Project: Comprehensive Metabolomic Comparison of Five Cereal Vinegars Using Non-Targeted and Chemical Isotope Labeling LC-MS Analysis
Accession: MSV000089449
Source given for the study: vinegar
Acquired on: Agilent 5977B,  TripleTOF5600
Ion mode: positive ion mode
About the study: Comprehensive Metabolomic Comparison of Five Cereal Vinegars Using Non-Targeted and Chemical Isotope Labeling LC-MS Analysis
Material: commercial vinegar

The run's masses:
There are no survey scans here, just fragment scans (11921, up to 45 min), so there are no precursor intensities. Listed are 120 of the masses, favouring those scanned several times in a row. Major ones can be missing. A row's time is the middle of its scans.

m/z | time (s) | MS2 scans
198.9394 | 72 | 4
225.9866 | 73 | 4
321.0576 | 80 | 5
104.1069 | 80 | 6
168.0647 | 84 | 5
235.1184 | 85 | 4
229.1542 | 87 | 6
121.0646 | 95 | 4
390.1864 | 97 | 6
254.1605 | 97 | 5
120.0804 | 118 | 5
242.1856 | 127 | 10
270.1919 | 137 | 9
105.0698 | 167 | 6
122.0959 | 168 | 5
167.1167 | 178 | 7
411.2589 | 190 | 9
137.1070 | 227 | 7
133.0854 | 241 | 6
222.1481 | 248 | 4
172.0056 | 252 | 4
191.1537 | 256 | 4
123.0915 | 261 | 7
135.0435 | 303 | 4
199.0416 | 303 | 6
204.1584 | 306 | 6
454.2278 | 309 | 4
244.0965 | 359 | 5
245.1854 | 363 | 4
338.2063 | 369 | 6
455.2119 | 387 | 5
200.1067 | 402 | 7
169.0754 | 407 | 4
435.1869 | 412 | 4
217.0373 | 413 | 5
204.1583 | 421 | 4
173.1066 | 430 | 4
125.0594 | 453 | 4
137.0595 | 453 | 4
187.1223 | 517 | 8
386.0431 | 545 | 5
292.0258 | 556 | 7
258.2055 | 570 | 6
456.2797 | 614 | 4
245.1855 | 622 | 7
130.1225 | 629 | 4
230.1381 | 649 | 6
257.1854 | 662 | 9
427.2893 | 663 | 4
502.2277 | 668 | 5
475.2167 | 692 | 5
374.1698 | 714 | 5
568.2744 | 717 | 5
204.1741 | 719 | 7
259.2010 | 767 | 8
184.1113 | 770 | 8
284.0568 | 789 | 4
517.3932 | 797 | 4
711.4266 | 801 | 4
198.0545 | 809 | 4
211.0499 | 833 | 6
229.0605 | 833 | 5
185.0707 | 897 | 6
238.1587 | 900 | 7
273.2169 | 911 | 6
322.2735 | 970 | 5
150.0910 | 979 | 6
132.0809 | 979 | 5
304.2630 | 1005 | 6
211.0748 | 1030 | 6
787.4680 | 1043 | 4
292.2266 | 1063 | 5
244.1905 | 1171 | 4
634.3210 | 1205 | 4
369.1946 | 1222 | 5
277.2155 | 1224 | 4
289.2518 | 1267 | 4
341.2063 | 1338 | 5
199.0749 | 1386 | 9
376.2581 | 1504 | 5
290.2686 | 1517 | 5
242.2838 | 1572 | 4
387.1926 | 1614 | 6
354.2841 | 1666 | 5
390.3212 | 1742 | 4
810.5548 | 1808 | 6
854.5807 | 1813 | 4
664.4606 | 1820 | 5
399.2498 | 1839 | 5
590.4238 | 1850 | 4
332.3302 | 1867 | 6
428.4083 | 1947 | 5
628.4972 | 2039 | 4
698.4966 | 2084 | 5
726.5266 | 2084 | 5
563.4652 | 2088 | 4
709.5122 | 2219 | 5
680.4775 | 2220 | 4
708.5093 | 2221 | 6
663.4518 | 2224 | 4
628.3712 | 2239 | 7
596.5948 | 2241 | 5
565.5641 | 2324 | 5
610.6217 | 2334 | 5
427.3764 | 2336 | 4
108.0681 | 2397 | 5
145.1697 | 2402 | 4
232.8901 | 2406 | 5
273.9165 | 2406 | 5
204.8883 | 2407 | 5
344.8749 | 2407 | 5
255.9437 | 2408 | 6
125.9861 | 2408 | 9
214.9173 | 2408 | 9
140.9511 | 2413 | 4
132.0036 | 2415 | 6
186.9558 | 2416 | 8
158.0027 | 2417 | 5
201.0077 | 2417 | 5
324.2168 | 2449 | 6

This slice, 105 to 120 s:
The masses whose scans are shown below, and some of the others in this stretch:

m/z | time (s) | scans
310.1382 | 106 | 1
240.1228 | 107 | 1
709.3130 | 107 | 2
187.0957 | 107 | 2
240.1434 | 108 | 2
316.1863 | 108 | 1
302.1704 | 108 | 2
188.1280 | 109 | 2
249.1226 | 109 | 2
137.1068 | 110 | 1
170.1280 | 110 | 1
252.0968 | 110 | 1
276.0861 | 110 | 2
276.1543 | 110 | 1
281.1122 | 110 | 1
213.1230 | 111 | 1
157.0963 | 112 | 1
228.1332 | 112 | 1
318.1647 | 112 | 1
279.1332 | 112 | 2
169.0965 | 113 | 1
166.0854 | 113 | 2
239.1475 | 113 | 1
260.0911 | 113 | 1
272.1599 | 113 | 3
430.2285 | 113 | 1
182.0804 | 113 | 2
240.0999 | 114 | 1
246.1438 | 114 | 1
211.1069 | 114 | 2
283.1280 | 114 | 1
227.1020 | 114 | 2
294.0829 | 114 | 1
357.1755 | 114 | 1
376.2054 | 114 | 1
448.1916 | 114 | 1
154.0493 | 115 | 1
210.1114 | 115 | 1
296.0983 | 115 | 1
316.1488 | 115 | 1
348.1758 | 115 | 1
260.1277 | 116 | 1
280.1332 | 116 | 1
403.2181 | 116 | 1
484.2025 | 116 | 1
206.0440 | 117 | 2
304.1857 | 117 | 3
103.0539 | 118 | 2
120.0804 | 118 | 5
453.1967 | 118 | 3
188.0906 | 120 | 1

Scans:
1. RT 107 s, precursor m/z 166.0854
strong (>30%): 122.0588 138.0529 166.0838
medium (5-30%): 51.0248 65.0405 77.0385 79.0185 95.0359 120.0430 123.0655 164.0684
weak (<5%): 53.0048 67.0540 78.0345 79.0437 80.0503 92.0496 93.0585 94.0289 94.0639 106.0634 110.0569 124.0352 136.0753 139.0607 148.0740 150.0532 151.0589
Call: Neutral losses: C2H6O to 120.0430. Low-mass fragments fit 92.0496 C6H6N+, 80.0503 C5H6N+, 79.0185 C5H3O+, 77.0385 C6H5+.

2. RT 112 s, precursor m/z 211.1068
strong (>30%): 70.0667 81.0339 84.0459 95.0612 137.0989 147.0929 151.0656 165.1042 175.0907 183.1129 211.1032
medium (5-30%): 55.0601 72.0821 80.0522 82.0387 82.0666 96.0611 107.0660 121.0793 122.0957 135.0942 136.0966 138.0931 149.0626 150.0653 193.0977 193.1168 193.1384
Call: Likely formula C10H14N2O3 ([M+H]+, ion C10H15N2O3+).

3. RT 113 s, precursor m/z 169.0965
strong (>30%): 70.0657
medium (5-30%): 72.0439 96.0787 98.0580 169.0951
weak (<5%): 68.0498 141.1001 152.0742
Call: Tentatively Cyclo(-Ala-Pro), CC1N=C(O)C2CCCN2C1=O or a related isomer (C8H12N2O2, [M+H]+).
Assigned peaks: 68.0498 C4H6N+ (C4H7NO2 lost); 70.0657 C4H8N+ (C4H5NO2 lost); 72.0439 C3H6NO+ (C5H7NO lost)
Possible structures for C8H12N2O2 [M+H]+ (probability): Cyclo(-Ala-Pro), CC1N=C(O)C2CCCN2C1=O (41%); none of these (59%)

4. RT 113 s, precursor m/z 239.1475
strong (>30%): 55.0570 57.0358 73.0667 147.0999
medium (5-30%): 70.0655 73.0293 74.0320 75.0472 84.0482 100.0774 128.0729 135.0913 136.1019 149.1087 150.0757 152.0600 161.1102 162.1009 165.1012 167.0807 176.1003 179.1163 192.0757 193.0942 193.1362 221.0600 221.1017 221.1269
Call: Low-mass fragments fit 70.0655 C4H8N+.

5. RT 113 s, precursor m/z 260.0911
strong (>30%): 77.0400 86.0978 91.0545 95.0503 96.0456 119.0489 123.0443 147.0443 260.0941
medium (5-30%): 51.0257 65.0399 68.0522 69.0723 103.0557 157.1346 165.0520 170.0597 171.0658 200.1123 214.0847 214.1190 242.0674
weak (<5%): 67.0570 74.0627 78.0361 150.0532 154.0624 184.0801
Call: Likely formula C14H14NO4 ([M]+, ion C14H14NO4+).
Assigned peaks: 91.0545 C7H7+ (C7H7NO4 lost); 95.0503 C6H7O+ (C8H7NO3 lost); 96.0456 C5H6NO+ (C9H8O3 lost); 119.0489 C8H7O+ (C6H7NO3 lost); 123.0443 C7H7O2+ (C7H7NO2 lost); 147.0443 C9H7O2+ (C5H7NO2 lost); 170.0597 C11H8NO+ (C3H6O3 lost); 171.0658 C8H11O4+ (C6H3N lost); 260.0941 C14H14NO4+ precursor
Possible structures for C14H14NO4 [M]+ (probability): O=C(O)C(Cc1ccc(O)cc1)[n+]1cccc(O)c1 (in silico) (22%); none of these (78%)

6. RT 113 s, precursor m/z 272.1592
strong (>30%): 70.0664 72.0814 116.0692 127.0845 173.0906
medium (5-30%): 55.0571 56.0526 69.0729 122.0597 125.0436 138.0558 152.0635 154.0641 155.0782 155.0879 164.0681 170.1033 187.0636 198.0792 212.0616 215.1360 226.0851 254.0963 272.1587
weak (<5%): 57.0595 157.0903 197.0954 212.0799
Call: Best ion formula, uncertain: C12H22N3O4+. A better scan would help confirm this.

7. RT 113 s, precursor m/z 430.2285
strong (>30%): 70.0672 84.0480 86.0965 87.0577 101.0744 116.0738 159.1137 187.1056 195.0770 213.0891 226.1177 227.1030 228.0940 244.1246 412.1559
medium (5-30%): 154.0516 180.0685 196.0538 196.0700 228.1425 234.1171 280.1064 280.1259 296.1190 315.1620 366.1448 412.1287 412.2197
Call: Likely formula C18H31N5O7 ([M+H]+, ion C18H32N5O7+).
Assigned peaks: 86.0965 C5H12N+; 154.0516 C10H6N2+•; 159.1137 C7H15N2O2+; 180.0685 C12H8N2+•; 195.0770 C9H11N2O3+; 213.0891 C12H11N3O+•; 226.1177 C10H16N3O3+; 227.1030 C10H15N2O4+; 244.1246 C5H18N5O6+ (C13H14O lost); 280.1064 C13H16N2O5+•; 280.1259 C8H18N5O6+ (C10H14O lost); 296.1190 C8H18N5O7+ (C10H14 lost); 412.2197 C18H30N5O6+ (H2O lost)

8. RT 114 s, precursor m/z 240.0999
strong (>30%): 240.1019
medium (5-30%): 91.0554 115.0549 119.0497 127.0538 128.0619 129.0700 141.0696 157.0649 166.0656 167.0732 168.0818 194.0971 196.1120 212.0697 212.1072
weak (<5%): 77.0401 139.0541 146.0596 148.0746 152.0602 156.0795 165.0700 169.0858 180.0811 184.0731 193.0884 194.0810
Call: Best ion formula, uncertain: C15H14NO2+. The call may need more than this one scan.
Assigned peaks: 91.0554 C7H7+ (C8H7NO2 lost); 115.0549 C9H7+ (C6H7NO2 lost); 119.0497 C8H7O+ (C7H7NO lost); 127.0538 C10H7+ (C5H7NO2 lost); 128.0619 C10H8+•; 129.0700 C10H9+ (C5H5NO2 lost); 139.0541 C11H7+ (C4H7NO2 lost); 141.0696 C11H9+ (C4H5NO2 lost); 146.0596 C9H8NO+ (C6H6O lost); 148.0746 C9H10NO+ (C6H4O lost); 157.0649 C11H9O+ (C4H5NO lost); 165.0700 C13H9+ (C2H5NO2 lost); 166.0656 C12H8N+ (C3H6O2 lost); 167.0732 C12H9N+•; 168.0818 C12H10N+ (C3H4O2 lost); 180.0811 C13H10N+ (C2H4O2 lost); 193.0884 C14H11N+•; 194.0971 C14H12N+ (CH2O2 lost); 196.1120 C14H14N+ (CO2 lost); 212.0697 C13H10NO2+ (C2H4 lost); 212.1072 C14H14NO+ (CO lost); 240.1019 C15H14NO2+ precursor

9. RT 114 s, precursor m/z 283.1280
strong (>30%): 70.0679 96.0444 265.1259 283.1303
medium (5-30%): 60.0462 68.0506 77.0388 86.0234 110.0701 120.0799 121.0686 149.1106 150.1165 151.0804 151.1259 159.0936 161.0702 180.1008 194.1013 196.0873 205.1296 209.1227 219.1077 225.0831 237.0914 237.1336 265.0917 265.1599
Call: Low-mass fragments fit 86.0234 C3H4NO2+, 77.0388 C6H5+, 68.0506 C4H6N+.

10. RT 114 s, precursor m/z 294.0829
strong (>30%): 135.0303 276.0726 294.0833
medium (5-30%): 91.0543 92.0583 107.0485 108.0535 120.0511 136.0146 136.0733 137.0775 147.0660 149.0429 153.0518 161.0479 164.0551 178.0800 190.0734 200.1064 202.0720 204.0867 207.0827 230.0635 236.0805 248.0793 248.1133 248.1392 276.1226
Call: Neutral losses: H2O to 276.0726, CH2O2 to 248.0793. Low-mass fragments fit 91.0543 C7H7+.

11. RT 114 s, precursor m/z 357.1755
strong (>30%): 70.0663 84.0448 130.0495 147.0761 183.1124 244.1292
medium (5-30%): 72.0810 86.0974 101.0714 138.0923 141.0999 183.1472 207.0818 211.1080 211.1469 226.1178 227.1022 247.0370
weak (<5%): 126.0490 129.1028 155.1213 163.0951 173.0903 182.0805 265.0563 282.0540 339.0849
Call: Likely formula C15H24N4O6 ([M+H]+, ion C15H25N4O6+).
Assigned peaks: 70.0663 C4H8N+; 72.0810 C4H10N+; 84.0448 C4H6NO+; 86.0974 C5H12N+; 101.0714 C4H9N2O+; 130.0495 C5H8NO3+; 138.0923 C8H12NO+; 147.0761 C5H11N2O3+; 183.1124 C9H15N2O2+ (C6H10N2O4 lost); 211.1080 C10H15N2O3+ (C5H10N2O3 lost); 226.1178 C10H16N3O3+ (C5H9NO3 lost); 227.1022 C10H15N2O4+ (C5H10N2O2 lost); 244.1292 C10H18N3O4+ (C5H7NO2 lost)

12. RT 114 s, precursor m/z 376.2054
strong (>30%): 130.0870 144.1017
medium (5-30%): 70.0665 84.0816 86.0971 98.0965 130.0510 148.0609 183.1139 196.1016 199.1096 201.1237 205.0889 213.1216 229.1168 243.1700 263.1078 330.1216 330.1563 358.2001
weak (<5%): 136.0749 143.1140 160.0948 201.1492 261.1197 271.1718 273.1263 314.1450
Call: Low-mass fragments fit 130.0870 C6H12NO2+, 98.0965 C6H12N+, 86.0971 C5H12N+, 84.0816 C5H10N+. Commonly read as 86.0971 (leucine or isoleucine immonium), 84.0816 (lysine or pipecolate immonium), though other structures fit.

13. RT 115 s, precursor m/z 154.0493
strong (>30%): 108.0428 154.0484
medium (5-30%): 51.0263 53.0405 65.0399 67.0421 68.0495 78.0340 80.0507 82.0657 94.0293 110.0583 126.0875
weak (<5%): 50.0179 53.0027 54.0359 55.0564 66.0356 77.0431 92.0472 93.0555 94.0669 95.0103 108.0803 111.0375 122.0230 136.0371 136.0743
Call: Neutral losses: C2H4O2 to 94.0293, C3H2O3 to 68.0495. Low-mass fragments fit 94.0293 C5H4NO+, 93.0555 C3H9O3+, 82.0657 C5H8N+, 78.0340 C5H4N+, 68.0495 C4H6N+.

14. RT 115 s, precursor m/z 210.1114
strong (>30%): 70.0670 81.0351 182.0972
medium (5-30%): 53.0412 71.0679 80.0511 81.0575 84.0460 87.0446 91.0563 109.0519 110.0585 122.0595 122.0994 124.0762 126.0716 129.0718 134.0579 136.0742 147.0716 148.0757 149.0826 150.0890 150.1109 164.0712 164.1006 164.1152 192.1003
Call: Neutral losses: C2H6O to 164.0712. Low-mass fragments fit 87.0446 C4H7O2+.

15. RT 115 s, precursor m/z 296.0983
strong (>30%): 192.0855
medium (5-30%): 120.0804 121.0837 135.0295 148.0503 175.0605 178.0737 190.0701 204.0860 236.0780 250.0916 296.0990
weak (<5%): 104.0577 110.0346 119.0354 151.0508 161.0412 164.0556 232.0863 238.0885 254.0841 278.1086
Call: Likely formula C11H13N5O5 ([M+H]+, ion C11H14N5O5+).

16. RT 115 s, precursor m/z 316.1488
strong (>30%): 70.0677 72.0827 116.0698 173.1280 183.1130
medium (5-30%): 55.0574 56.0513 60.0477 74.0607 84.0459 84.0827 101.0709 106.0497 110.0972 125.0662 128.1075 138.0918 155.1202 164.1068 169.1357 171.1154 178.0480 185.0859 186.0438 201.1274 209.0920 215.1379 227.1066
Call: Best ion formula, uncertain: C13H22N3O6+.
Assigned peaks: 74.0607 C3H8NO+; 101.0709 C4H9N2O+; 106.0497 C3H8NO3+; 110.0972 C7H12N+; 116.0698 C5H10NO2+; 128.1075 C7H14NO+ (C6H8N2O5 lost); 138.0918 C8H12NO+ (C5H10N2O5 lost); 164.1068 C10H14NO+ (C3H8N2O5 lost); 173.1280 C8H17N2O2+ (C5H5NO4 lost); 183.1130 C9H15N2O2+ (C4H7NO4 lost); 209.0920 C10H13N2O3+ (C3H9NO3 lost); 215.1379 C10H19N2O3+ (C3H3NO3 lost)

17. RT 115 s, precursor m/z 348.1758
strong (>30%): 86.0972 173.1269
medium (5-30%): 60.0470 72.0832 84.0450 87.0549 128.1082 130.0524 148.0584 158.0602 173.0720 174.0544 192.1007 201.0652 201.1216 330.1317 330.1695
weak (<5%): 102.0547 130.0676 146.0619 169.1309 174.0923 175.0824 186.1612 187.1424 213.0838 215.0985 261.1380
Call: Best ion formula, uncertain: C14H26N3O7+. The call may need more than this one scan.

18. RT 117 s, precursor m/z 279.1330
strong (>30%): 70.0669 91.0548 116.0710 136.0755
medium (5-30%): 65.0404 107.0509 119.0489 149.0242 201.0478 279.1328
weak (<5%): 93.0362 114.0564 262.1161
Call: Ion formula C14H19N2O4+; adduct and structure open.
Assigned peaks: 91.0548 C7H7+ (C7H12N2O4 lost); 116.0710 C5H10NO2+ (C9H9NO2 lost); 119.0489 C8H7O+ (C6H12N2O3 lost); 136.0755 C8H10NO+ (C6H9NO3 lost); 149.0242 C8H5O3+ (C6H14N2O lost); 279.1328 C14H19N2O4+ precursor

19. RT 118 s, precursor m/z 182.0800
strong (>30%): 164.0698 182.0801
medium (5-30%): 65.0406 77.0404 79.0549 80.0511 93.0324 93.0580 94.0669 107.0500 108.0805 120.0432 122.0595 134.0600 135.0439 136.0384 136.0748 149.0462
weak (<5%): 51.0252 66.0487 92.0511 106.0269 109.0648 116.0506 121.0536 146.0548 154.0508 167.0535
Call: Likely formula C9H11NO3 ([M+H]+, ion C9H12NO3+).
Assigned peaks: 79.0549 C6H7+ (C3H5NO3 lost); 93.0580 C6H7N+•; 107.0500 C7H7O+ (C2H5NO2 lost); 108.0805 C7H10N+ (C2H2O3 lost); 109.0648 C7H9O+ (C2H3NO2 lost); 122.0595 C7H8NO+ (C2H4O2 lost); 134.0600 C8H8NO+ (CH4O2 lost); 135.0439 C8H7O2+ (CH5NO lost); 136.0384 C7H6NO2+ (C2H6O lost); 136.0748 C8H10NO+ (CH2O2 lost); 154.0508 C7H8NO3+ (C2H4 lost); 164.0698 C9H10NO2+ (H2O lost); 182.0801 C9H12NO3+ precursor

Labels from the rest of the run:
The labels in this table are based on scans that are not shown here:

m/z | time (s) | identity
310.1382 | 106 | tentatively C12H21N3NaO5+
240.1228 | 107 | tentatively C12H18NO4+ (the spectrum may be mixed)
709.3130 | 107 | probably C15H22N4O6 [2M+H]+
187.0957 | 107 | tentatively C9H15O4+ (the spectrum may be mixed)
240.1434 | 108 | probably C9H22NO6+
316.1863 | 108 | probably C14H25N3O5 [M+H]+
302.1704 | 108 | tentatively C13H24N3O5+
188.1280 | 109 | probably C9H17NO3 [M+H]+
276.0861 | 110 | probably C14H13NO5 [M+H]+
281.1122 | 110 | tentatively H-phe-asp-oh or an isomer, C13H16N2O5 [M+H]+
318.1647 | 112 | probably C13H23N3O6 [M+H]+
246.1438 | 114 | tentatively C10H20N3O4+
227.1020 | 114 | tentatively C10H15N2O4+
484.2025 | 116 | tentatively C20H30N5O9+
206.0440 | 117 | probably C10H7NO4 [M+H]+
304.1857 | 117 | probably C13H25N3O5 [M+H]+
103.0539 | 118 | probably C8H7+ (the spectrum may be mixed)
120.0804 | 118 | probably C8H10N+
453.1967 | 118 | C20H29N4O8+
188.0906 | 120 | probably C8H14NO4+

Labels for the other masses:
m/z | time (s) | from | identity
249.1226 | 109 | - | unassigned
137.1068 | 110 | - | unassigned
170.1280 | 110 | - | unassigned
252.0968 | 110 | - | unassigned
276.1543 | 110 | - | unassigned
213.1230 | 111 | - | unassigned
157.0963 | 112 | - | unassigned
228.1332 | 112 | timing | probably [M+NH4]+ of the molecule that gives 211.1069 (C10H14N2O3)
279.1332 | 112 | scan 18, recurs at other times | C14H19N2O4+ (perhaps background, or a peak's tail)
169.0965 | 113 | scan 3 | tentatively Cyclo(-Ala-Pro) or an isomer, C8H12N2O2 [M+H]+
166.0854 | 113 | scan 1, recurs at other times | unassigned (perhaps background, or a peak's tail)
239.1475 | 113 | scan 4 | unassigned
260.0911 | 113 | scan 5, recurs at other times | probably C14H14NO4 [M]+ (perhaps background, or a peak's tail)
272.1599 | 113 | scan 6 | tentatively C12H22N3O4+
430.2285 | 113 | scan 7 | probably C18H31N5O7 [M+H]+
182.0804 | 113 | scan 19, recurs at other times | probably C9H11NO3 [M+H]+ (perhaps background, or a peak's tail)
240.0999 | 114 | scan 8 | tentatively C15H14NO2+
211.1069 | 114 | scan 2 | probably C10H14N2O3 [M+H]+
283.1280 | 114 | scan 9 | unassigned
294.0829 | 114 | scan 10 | unassigned
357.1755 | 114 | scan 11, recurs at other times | probably C15H24N4O6 [M+H]+ (perhaps background, or a peak's tail)
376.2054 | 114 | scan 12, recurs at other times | unassigned (perhaps background, or a peak's tail)
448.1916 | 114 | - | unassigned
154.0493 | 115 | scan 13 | unassigned
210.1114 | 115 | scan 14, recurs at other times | unassigned (perhaps background, or a peak's tail)
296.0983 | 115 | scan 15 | probably C11H13N5O5 [M+H]+
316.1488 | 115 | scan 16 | tentatively C13H22N3O6+
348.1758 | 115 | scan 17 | tentatively C14H26N3O7+
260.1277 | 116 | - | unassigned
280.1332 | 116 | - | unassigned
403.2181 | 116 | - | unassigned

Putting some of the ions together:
- At 114 s, 2 masses probably come from one molecule, C10H14N2O3: 211.1069 [M+H]+ and 228.1332 [M+NH4]+.